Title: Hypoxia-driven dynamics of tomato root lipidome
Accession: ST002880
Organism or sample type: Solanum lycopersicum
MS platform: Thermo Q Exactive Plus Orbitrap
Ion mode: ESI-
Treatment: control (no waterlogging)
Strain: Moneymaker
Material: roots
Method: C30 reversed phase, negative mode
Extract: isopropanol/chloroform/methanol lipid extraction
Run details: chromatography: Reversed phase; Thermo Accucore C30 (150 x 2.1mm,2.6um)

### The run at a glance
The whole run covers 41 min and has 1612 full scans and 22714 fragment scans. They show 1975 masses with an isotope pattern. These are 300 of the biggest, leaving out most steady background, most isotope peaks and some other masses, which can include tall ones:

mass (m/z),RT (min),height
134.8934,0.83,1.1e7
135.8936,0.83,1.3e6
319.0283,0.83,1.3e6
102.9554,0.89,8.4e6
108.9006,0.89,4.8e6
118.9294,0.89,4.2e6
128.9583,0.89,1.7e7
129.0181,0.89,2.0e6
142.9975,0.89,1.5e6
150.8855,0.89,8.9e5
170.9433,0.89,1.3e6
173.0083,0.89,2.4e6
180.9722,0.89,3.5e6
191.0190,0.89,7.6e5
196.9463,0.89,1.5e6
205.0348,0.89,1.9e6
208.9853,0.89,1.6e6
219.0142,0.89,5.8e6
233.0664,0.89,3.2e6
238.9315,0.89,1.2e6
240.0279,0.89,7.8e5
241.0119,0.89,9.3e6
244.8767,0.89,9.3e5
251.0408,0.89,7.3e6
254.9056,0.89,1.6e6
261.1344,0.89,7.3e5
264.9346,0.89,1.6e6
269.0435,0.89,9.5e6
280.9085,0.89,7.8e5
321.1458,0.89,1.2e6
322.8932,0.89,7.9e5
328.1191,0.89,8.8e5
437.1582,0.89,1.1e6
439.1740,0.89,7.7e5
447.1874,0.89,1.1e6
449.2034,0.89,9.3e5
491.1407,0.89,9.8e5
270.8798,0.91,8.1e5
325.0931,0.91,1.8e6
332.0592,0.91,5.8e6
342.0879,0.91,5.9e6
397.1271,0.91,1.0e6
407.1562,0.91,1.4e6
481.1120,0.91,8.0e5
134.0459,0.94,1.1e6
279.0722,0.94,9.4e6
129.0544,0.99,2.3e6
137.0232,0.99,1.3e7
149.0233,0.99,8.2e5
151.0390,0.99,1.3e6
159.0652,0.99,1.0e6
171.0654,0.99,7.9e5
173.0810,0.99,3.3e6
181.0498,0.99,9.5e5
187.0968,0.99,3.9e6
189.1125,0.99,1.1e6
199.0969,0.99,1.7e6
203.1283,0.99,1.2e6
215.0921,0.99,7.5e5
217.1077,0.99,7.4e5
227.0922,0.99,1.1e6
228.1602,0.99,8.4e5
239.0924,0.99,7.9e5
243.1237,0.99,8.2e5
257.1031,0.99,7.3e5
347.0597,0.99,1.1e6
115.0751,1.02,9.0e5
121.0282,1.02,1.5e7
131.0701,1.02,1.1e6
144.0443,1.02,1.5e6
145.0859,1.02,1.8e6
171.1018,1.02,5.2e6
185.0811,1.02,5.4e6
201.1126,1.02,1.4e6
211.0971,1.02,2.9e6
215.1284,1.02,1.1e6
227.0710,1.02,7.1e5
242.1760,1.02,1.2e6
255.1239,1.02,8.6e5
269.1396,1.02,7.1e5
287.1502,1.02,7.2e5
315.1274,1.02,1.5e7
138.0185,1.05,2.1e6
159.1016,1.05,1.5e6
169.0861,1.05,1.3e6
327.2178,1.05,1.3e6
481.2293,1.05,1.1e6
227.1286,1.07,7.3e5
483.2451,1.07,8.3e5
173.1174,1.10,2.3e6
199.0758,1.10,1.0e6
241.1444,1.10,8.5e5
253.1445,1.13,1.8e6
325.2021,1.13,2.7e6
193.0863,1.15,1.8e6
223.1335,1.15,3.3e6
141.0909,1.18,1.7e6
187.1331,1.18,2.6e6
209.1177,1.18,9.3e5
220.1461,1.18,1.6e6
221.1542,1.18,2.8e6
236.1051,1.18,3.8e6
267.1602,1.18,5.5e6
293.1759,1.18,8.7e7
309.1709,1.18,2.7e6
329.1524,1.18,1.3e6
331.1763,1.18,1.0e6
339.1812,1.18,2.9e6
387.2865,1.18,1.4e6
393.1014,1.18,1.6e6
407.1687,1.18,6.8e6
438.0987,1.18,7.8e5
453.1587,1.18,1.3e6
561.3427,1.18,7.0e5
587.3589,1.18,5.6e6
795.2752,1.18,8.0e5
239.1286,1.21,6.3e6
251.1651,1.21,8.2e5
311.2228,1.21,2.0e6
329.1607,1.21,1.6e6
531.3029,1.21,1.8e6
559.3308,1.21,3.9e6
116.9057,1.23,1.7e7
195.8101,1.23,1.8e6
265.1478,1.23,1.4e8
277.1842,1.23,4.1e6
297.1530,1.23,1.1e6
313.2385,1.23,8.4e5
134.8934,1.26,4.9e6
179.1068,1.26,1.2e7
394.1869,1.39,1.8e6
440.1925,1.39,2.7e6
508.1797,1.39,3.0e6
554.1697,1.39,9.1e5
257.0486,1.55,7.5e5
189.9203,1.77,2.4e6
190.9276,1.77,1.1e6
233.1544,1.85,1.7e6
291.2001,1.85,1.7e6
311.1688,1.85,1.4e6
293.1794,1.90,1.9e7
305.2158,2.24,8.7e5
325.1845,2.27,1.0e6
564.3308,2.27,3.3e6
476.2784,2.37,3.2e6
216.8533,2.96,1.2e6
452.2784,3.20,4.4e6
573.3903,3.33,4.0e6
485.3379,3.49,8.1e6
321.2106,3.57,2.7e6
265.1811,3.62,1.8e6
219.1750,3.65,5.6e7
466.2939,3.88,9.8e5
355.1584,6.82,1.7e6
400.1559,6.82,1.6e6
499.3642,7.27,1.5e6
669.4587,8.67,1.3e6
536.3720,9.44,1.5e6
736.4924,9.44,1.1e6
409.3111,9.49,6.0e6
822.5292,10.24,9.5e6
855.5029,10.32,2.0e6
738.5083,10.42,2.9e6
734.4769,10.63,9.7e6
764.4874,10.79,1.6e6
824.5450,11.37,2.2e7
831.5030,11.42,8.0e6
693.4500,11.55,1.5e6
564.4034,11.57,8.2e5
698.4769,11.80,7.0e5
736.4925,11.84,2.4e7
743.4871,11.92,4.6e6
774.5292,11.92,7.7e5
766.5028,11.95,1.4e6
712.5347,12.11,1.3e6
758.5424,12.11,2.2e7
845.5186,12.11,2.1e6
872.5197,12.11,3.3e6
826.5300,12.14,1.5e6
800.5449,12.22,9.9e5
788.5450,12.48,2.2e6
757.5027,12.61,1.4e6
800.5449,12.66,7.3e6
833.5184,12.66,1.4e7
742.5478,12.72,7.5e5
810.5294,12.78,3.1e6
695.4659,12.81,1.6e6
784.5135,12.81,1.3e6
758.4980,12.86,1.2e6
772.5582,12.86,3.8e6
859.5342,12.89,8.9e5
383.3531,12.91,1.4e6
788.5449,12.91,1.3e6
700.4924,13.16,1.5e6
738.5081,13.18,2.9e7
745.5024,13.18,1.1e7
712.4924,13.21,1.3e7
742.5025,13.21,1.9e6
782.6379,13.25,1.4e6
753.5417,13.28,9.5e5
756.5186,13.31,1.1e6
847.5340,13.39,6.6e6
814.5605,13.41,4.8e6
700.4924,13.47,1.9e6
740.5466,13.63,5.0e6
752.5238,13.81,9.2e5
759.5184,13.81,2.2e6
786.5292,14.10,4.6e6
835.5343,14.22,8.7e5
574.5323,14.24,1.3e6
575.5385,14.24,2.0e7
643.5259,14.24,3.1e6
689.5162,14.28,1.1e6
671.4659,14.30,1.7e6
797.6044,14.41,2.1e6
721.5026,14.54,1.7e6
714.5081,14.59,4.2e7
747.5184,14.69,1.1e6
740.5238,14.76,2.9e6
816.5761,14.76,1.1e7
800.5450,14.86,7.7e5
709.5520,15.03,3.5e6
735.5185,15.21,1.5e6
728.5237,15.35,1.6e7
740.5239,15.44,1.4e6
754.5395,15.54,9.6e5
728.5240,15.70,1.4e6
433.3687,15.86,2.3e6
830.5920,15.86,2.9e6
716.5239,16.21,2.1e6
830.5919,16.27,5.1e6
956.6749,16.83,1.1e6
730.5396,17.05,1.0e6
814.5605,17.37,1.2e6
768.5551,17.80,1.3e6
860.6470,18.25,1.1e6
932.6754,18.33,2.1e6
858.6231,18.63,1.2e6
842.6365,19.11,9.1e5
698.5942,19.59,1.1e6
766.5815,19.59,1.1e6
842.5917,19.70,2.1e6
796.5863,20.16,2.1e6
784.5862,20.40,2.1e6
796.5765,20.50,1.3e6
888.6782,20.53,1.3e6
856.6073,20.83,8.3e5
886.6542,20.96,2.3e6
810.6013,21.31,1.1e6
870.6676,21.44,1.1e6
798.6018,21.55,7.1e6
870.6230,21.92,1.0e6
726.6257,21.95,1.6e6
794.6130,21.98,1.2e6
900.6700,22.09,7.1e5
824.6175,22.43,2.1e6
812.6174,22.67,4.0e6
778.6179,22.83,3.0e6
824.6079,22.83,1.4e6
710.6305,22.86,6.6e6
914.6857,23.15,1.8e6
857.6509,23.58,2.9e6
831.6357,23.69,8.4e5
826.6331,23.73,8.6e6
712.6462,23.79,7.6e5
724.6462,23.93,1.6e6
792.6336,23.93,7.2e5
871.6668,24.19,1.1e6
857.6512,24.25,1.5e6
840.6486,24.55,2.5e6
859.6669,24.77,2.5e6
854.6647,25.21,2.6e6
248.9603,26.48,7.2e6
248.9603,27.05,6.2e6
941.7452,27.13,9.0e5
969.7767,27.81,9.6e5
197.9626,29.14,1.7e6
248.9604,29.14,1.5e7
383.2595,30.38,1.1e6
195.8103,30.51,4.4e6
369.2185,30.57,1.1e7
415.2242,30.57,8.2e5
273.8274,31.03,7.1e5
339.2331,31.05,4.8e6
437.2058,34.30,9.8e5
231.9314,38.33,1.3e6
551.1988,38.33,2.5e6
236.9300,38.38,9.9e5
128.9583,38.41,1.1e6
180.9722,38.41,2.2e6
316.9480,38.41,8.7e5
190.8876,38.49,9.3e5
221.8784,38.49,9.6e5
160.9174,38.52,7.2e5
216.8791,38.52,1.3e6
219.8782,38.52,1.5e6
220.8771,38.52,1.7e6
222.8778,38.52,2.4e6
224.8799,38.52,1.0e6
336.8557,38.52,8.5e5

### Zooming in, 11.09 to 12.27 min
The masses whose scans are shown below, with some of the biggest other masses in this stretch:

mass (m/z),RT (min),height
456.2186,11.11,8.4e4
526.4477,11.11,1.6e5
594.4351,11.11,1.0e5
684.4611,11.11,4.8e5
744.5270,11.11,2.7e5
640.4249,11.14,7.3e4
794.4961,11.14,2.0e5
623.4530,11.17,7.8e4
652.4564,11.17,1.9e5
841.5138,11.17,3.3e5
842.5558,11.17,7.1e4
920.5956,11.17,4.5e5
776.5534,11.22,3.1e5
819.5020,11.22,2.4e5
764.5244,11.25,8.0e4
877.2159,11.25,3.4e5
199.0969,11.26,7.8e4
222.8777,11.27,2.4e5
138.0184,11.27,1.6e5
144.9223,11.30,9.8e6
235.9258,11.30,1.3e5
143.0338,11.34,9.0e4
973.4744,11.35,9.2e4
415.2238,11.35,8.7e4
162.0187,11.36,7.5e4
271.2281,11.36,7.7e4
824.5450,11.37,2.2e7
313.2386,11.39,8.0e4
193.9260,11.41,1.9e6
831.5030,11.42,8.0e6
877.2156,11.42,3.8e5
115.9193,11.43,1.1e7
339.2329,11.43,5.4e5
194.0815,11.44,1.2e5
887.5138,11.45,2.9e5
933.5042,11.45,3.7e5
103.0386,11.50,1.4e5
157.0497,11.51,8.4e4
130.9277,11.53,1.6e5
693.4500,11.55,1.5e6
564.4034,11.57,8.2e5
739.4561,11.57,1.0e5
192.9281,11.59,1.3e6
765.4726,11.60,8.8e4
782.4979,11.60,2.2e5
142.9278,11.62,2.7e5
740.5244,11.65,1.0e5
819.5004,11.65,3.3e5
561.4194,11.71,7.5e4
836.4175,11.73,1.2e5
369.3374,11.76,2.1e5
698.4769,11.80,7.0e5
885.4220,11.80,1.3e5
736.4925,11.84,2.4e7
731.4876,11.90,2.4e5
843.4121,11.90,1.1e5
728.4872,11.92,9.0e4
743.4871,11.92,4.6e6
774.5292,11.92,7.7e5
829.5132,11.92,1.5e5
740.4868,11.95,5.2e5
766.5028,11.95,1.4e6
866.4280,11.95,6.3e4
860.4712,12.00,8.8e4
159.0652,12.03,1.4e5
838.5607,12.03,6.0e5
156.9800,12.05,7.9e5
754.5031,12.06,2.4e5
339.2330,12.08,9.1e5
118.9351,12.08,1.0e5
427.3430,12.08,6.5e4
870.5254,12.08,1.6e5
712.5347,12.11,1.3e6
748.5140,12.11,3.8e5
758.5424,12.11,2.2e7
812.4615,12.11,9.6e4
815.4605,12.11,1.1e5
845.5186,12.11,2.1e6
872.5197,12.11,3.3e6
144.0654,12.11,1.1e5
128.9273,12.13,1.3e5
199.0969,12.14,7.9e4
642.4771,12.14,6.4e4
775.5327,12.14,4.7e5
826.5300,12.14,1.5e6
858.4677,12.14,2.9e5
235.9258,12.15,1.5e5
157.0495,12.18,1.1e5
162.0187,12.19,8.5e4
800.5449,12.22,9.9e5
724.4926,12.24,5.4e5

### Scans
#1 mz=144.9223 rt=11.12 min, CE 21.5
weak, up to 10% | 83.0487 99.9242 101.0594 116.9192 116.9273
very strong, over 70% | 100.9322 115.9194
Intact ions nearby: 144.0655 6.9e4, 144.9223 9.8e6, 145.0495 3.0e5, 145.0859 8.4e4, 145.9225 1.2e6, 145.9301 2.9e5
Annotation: Likely inorganic or metal-containing ion.

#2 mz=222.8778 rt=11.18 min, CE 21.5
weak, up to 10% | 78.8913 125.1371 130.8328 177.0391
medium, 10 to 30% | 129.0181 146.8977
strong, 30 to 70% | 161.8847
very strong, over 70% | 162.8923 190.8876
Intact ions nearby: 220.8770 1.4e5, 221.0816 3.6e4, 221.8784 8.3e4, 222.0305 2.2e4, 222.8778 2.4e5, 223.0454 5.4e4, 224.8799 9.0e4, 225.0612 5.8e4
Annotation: Likely inorganic or metal-containing ion.

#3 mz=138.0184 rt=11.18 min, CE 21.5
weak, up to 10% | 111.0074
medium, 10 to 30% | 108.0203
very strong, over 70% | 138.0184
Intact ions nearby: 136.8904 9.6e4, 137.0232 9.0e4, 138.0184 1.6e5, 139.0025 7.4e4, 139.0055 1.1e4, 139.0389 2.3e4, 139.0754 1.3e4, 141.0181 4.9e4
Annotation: Likely inorganic or metal-containing ion. A better scan would help confirm this.

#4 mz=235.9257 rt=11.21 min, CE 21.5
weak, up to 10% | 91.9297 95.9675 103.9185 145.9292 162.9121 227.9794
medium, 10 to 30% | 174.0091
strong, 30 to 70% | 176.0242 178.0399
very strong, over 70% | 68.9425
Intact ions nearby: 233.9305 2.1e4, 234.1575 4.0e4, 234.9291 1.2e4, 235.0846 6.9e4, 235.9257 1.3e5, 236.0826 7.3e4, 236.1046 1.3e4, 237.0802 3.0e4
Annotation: Likely inorganic or metal-containing ion. A better scan would help confirm this.

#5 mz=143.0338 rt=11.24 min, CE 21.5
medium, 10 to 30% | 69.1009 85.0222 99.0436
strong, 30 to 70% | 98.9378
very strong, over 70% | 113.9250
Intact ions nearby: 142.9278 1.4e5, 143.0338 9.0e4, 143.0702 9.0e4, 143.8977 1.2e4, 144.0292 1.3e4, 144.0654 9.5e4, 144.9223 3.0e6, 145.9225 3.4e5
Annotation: Likely inorganic or metal-containing ion. A better scan would help confirm this. The spectrum may be mixed.

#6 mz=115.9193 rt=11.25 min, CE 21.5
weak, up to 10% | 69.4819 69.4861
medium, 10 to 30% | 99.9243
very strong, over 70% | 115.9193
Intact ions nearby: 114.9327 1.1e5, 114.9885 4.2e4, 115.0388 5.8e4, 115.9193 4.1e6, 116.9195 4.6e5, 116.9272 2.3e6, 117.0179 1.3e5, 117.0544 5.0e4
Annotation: Likely inorganic or metal-containing ion. A better scan would help confirm this.

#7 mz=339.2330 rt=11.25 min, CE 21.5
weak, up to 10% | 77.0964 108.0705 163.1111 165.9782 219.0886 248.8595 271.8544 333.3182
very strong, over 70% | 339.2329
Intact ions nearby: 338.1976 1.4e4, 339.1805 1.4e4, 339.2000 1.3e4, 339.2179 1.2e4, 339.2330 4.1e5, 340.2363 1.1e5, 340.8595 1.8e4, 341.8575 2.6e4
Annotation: Composition C23H31O2-; not identified further. A better scan would help confirm this.

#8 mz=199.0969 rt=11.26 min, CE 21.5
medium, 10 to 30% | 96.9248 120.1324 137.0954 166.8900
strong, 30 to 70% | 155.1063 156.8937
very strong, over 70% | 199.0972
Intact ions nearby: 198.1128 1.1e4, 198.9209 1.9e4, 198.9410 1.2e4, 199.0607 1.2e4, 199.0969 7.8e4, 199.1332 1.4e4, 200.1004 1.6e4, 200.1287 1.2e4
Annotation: Best ion formula, uncertain: C10H15O4-. A better scan would help confirm this.

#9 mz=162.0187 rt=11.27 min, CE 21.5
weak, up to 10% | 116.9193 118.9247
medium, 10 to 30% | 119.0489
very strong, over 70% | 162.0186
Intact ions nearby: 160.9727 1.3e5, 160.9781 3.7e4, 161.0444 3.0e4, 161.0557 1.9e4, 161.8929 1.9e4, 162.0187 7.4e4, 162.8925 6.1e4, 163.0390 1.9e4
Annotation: Likely inorganic or metal-containing ion. A better scan would help confirm this.

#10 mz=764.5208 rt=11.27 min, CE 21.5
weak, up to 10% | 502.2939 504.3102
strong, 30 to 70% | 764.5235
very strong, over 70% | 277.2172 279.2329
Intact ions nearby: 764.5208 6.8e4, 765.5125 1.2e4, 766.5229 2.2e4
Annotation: C43H75NO8P-; most likely C43H76NO8P as [M-H]-. No structure assigned.
Annotated peaks: 277.2172 C18H29O2- | 279.2329 C18H31O2- | 502.2939 C25H45NO7P- | 504.3102 C25H47NO7P- | 764.5235 precursor

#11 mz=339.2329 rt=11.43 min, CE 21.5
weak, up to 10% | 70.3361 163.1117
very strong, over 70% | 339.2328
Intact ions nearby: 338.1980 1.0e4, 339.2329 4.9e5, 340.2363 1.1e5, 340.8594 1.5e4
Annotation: Composition C23H31O2-; not identified further. A better scan would help confirm this.

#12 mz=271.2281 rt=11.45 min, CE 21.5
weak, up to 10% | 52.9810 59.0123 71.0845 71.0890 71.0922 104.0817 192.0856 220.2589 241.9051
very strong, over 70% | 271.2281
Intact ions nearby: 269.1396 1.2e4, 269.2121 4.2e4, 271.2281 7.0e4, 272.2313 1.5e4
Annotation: Best ion formula, uncertain: C16H31O3-. A better scan would help confirm this.

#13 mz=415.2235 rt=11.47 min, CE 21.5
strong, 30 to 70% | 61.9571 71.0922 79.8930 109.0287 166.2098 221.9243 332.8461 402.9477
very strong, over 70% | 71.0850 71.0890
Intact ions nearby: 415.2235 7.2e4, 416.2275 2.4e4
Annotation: Best ion formula, uncertain: C23H31N2O5-. Another ion of the same compound would help confirm this. Some main peaks are unassigned, so the spectrum may be mixed.

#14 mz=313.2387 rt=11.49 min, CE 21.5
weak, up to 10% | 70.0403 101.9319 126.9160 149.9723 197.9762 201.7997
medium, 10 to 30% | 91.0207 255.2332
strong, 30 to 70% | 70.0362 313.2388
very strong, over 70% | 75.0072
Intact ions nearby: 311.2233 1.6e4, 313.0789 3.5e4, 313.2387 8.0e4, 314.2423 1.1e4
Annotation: C18H33O4-; most likely C18H34O4 as [M-H]-. No structure assigned. Some main peaks are unassigned, so the spectrum may be mixed.

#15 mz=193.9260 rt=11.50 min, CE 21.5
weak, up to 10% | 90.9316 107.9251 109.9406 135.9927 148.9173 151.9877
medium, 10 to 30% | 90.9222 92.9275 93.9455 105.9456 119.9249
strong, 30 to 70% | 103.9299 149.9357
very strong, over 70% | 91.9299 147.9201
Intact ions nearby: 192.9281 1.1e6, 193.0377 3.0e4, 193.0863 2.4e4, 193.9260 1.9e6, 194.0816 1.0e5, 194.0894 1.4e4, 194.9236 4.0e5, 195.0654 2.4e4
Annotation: Likely inorganic or metal-containing ion.

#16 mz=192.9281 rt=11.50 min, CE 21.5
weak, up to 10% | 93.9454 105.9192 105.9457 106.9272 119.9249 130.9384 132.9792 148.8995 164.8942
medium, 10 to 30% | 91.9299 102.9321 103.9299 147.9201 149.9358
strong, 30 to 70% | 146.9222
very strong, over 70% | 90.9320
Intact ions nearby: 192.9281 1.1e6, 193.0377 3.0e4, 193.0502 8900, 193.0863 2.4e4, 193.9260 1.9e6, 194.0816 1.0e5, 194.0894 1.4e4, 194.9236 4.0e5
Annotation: Likely inorganic or metal-containing ion.

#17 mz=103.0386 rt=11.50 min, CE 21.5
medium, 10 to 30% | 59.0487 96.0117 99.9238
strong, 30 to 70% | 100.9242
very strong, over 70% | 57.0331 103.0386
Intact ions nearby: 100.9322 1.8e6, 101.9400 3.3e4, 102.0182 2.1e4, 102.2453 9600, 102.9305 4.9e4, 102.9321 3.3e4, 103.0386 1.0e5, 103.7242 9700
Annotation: Precursor loses CO2 to 59.0487, CH2O2 to 57.0331.

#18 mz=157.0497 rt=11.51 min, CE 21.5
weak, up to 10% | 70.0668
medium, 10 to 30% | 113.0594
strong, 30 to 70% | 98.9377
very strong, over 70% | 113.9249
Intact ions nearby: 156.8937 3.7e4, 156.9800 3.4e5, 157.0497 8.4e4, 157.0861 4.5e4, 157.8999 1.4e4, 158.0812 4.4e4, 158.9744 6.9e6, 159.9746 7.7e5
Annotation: Likely inorganic or metal-containing ion. The spectrum may be mixed.

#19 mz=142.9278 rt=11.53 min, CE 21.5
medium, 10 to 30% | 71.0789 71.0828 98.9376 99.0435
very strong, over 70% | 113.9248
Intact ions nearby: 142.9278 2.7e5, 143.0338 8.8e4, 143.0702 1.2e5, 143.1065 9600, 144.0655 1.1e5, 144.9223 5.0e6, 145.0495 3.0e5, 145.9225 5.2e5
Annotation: Likely inorganic or metal-containing ion.

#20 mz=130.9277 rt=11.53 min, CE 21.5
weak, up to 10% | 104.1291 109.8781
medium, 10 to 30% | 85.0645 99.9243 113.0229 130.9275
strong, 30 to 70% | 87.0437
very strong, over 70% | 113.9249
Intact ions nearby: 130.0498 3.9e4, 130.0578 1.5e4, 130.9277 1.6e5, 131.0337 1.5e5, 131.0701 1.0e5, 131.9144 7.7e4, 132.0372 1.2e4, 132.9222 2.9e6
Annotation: Likely inorganic or metal-containing ion. The spectrum may be mixed.

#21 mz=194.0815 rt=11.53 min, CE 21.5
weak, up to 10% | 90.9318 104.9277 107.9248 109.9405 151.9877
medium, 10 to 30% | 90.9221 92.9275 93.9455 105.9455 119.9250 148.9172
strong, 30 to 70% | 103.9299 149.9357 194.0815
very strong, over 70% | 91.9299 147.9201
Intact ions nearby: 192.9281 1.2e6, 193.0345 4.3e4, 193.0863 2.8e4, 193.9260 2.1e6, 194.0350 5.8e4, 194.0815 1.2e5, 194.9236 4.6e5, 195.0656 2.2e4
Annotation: Likely inorganic or metal-containing ion. The spectrum may be mixed.

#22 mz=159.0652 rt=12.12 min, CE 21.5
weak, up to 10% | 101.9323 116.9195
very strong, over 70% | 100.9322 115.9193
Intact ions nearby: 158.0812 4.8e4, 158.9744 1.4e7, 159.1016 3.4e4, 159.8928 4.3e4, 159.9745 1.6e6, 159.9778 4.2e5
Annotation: Likely inorganic or metal-containing ion. The spectrum may be mixed.

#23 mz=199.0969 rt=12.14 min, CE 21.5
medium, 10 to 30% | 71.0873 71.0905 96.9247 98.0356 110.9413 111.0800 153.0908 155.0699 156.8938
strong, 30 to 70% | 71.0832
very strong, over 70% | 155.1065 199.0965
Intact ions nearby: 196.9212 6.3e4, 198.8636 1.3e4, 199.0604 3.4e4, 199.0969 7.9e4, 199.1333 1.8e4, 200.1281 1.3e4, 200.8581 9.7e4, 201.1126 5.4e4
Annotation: Precursor loses CO2 to 155.1065, CH2O2 to 153.0908.

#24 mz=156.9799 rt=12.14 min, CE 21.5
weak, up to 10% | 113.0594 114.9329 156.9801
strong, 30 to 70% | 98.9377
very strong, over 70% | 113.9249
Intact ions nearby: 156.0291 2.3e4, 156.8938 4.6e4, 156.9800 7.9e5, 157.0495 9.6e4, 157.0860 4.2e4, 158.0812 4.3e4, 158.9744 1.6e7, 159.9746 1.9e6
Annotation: Likely inorganic or metal-containing ion.

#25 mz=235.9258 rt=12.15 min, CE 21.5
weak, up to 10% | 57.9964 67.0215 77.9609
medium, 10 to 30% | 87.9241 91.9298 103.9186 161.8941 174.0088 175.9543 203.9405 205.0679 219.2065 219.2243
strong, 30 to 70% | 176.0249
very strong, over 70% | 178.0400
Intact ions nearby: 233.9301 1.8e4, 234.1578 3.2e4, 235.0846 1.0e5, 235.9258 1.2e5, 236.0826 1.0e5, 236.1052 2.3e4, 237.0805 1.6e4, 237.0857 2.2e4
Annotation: Likely inorganic or metal-containing ion. A better scan would help confirm this. The spectrum may be mixed.

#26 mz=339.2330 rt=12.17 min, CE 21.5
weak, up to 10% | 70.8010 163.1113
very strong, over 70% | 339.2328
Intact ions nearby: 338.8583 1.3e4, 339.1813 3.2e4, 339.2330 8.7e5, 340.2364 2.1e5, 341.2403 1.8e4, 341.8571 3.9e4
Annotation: Composition C23H31O2-; not identified further. A better scan would help confirm this.

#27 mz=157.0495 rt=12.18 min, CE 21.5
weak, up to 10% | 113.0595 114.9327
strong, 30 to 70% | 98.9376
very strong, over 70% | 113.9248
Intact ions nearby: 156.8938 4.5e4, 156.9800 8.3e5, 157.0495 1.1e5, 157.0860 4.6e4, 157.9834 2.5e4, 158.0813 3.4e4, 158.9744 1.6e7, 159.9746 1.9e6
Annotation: Likely inorganic or metal-containing ion. The spectrum may be mixed.

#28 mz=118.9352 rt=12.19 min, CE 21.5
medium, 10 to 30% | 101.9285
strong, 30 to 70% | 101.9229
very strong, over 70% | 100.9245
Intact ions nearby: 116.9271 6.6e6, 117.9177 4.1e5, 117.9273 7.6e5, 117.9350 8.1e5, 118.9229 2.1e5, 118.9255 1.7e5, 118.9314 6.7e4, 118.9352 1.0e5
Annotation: Likely inorganic or metal-containing ion. The spectrum may be mixed.

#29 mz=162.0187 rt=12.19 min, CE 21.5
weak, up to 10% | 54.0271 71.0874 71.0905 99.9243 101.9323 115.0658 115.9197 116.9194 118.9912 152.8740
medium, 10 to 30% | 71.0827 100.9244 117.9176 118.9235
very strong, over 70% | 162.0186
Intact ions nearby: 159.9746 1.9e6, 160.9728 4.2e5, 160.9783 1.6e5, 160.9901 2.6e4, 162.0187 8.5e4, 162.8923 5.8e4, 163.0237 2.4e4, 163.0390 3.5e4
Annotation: Likely inorganic or metal-containing ion.

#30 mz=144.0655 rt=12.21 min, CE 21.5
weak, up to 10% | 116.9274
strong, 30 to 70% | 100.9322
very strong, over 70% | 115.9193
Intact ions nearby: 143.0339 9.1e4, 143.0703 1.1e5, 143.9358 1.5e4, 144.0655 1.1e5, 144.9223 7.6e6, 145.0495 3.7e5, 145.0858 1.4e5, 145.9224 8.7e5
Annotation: Likely inorganic or metal-containing ion.

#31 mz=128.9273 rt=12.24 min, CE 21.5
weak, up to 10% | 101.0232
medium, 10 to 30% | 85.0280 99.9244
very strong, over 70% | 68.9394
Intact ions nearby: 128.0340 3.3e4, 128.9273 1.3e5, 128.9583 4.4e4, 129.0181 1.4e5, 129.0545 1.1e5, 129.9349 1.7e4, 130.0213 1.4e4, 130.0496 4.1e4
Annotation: Likely inorganic or metal-containing ion. The spectrum may be mixed.

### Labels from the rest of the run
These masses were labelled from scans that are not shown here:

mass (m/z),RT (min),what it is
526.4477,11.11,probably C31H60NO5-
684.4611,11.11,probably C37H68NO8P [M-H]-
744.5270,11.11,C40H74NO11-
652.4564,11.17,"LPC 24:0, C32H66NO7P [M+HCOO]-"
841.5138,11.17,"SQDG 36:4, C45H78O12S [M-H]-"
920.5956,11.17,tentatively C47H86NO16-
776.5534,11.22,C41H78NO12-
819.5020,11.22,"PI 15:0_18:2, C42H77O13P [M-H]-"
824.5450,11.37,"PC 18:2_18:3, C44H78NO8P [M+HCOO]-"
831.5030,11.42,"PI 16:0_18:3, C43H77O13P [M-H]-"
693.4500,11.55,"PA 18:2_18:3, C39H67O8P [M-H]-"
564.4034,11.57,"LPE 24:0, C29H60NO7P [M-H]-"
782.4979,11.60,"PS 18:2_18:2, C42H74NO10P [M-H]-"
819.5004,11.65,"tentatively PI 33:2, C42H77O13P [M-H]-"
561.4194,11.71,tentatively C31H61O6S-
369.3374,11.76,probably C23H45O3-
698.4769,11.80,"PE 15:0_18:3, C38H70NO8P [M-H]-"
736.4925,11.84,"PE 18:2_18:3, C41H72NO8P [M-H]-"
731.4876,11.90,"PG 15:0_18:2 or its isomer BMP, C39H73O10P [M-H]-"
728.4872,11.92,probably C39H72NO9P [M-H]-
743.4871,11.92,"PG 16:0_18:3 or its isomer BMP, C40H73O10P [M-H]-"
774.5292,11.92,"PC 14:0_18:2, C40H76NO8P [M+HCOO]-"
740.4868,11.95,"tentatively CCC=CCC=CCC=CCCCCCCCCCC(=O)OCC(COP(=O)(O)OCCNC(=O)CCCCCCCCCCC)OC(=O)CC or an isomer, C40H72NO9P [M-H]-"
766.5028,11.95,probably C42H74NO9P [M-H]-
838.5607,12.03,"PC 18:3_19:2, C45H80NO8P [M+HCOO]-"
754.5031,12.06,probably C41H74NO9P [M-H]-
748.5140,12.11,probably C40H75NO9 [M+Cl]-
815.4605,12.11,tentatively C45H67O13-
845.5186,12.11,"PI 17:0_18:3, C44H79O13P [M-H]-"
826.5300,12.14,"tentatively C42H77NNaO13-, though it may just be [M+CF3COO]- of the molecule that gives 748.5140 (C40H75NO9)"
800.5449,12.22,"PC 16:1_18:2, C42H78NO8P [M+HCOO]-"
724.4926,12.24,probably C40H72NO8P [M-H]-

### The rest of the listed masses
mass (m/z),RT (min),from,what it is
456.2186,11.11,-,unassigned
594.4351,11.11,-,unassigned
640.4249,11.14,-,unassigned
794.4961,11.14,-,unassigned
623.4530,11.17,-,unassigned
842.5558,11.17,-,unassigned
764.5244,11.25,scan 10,probably C43H76NO8P [M-H]-
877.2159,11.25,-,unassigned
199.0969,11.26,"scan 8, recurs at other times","tentatively C10H15O4- (perhaps background, or a peak's tail)"
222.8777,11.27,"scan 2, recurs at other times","probably an inorganic or metal-containing ion (perhaps background, or a peak's tail)"
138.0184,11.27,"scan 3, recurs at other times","probably an inorganic or metal-containing ion (perhaps background, or a peak's tail)"
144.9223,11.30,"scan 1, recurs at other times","probably an inorganic or metal-containing ion (perhaps background, or a peak's tail)"
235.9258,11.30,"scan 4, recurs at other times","probably an inorganic or metal-containing ion (perhaps background, or a peak's tail)"
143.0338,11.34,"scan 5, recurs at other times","probably an inorganic or metal-containing ion (perhaps background, or a peak's tail)"
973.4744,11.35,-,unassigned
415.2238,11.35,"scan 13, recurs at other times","tentatively C23H31N2O5- (the spectrum may be mixed) (perhaps background, or a peak's tail)"
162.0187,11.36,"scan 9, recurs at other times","probably an inorganic or metal-containing ion (perhaps background, or a peak's tail)"
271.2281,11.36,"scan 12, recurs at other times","tentatively C16H31O3- (perhaps background, or a peak's tail)"
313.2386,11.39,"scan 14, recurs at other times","probably C18H34O4 [M-H]- (the spectrum may be mixed) (perhaps background, or a peak's tail)"
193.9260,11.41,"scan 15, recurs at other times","probably an inorganic or metal-containing ion (perhaps background, or a peak's tail)"
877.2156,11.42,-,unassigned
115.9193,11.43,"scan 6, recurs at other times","probably an inorganic or metal-containing ion (perhaps background, or a peak's tail)"
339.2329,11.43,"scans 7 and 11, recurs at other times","probably C23H31O2- (perhaps background, or a peak's tail)"
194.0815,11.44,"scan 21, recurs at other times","probably an inorganic or metal-containing ion (perhaps background, or a peak's tail)"
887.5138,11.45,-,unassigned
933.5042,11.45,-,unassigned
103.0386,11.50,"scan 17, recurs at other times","unassigned (perhaps background, or a peak's tail)"
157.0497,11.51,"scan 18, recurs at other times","probably an inorganic or metal-containing ion (perhaps background, or a peak's tail)"
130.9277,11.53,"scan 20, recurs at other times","probably an inorganic or metal-containing ion (perhaps background, or a peak's tail)"
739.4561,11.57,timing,probably [M+HCOO]- of the molecule that gives 693.4500 (PA 18:2_18:3)
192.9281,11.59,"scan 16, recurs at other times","probably an inorganic or metal-containing ion (perhaps background, or a peak's tail)"
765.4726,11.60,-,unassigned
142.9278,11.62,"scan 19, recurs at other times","probably an inorganic or metal-containing ion (perhaps background, or a peak's tail)"
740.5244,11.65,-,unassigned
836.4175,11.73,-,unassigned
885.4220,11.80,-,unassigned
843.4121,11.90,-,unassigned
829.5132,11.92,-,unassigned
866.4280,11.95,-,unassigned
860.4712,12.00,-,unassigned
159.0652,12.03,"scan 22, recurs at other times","probably an inorganic or metal-containing ion (perhaps background, or a peak's tail)"
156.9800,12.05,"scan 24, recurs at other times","probably an inorganic or metal-containing ion (perhaps background, or a peak's tail)"
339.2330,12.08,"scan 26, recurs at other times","probably C23H31O2- (perhaps background, or a peak's tail)"
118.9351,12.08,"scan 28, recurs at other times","probably an inorganic or metal-containing ion (perhaps background, or a peak's tail)"
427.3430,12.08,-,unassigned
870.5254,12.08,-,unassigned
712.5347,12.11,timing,probably [M-H]- of the molecule that gives 748.5140 (C40H75NO9)
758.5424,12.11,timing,probably [M+HCOO]- of the molecule that gives 748.5140 (C40H75NO9)
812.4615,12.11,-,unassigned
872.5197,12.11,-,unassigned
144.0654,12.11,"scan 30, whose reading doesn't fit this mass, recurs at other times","unassigned (perhaps background, or a peak's tail)"
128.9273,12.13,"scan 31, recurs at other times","probably an inorganic or metal-containing ion (perhaps background, or a peak's tail)"
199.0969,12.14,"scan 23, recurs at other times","unassigned (perhaps background, or a peak's tail)"
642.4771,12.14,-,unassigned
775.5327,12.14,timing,probably [M+NO3]- of the molecule that gives 748.5140 (C40H75NO9)
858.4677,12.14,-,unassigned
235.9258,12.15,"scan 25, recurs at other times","probably an inorganic or metal-containing ion (perhaps background, or a peak's tail)"
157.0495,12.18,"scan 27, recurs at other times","probably an inorganic or metal-containing ion (perhaps background, or a peak's tail)"
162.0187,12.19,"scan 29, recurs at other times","probably an inorganic or metal-containing ion (perhaps background, or a peak's tail)"

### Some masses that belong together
- At 11.55 min, 2 masses probably come from one molecule, PA 18:2_18:3 (C39H67O8P): 693.4500 [M-H]- and 739.4561 [M+HCOO]-.
- At 12.11 min, 4 masses probably come from one molecule, C40H75NO9: 748.5140 [M+Cl]-, 712.5347 [M-H]-, 758.5424 [M+HCOO]- and 775.5327 [M+NO3]-.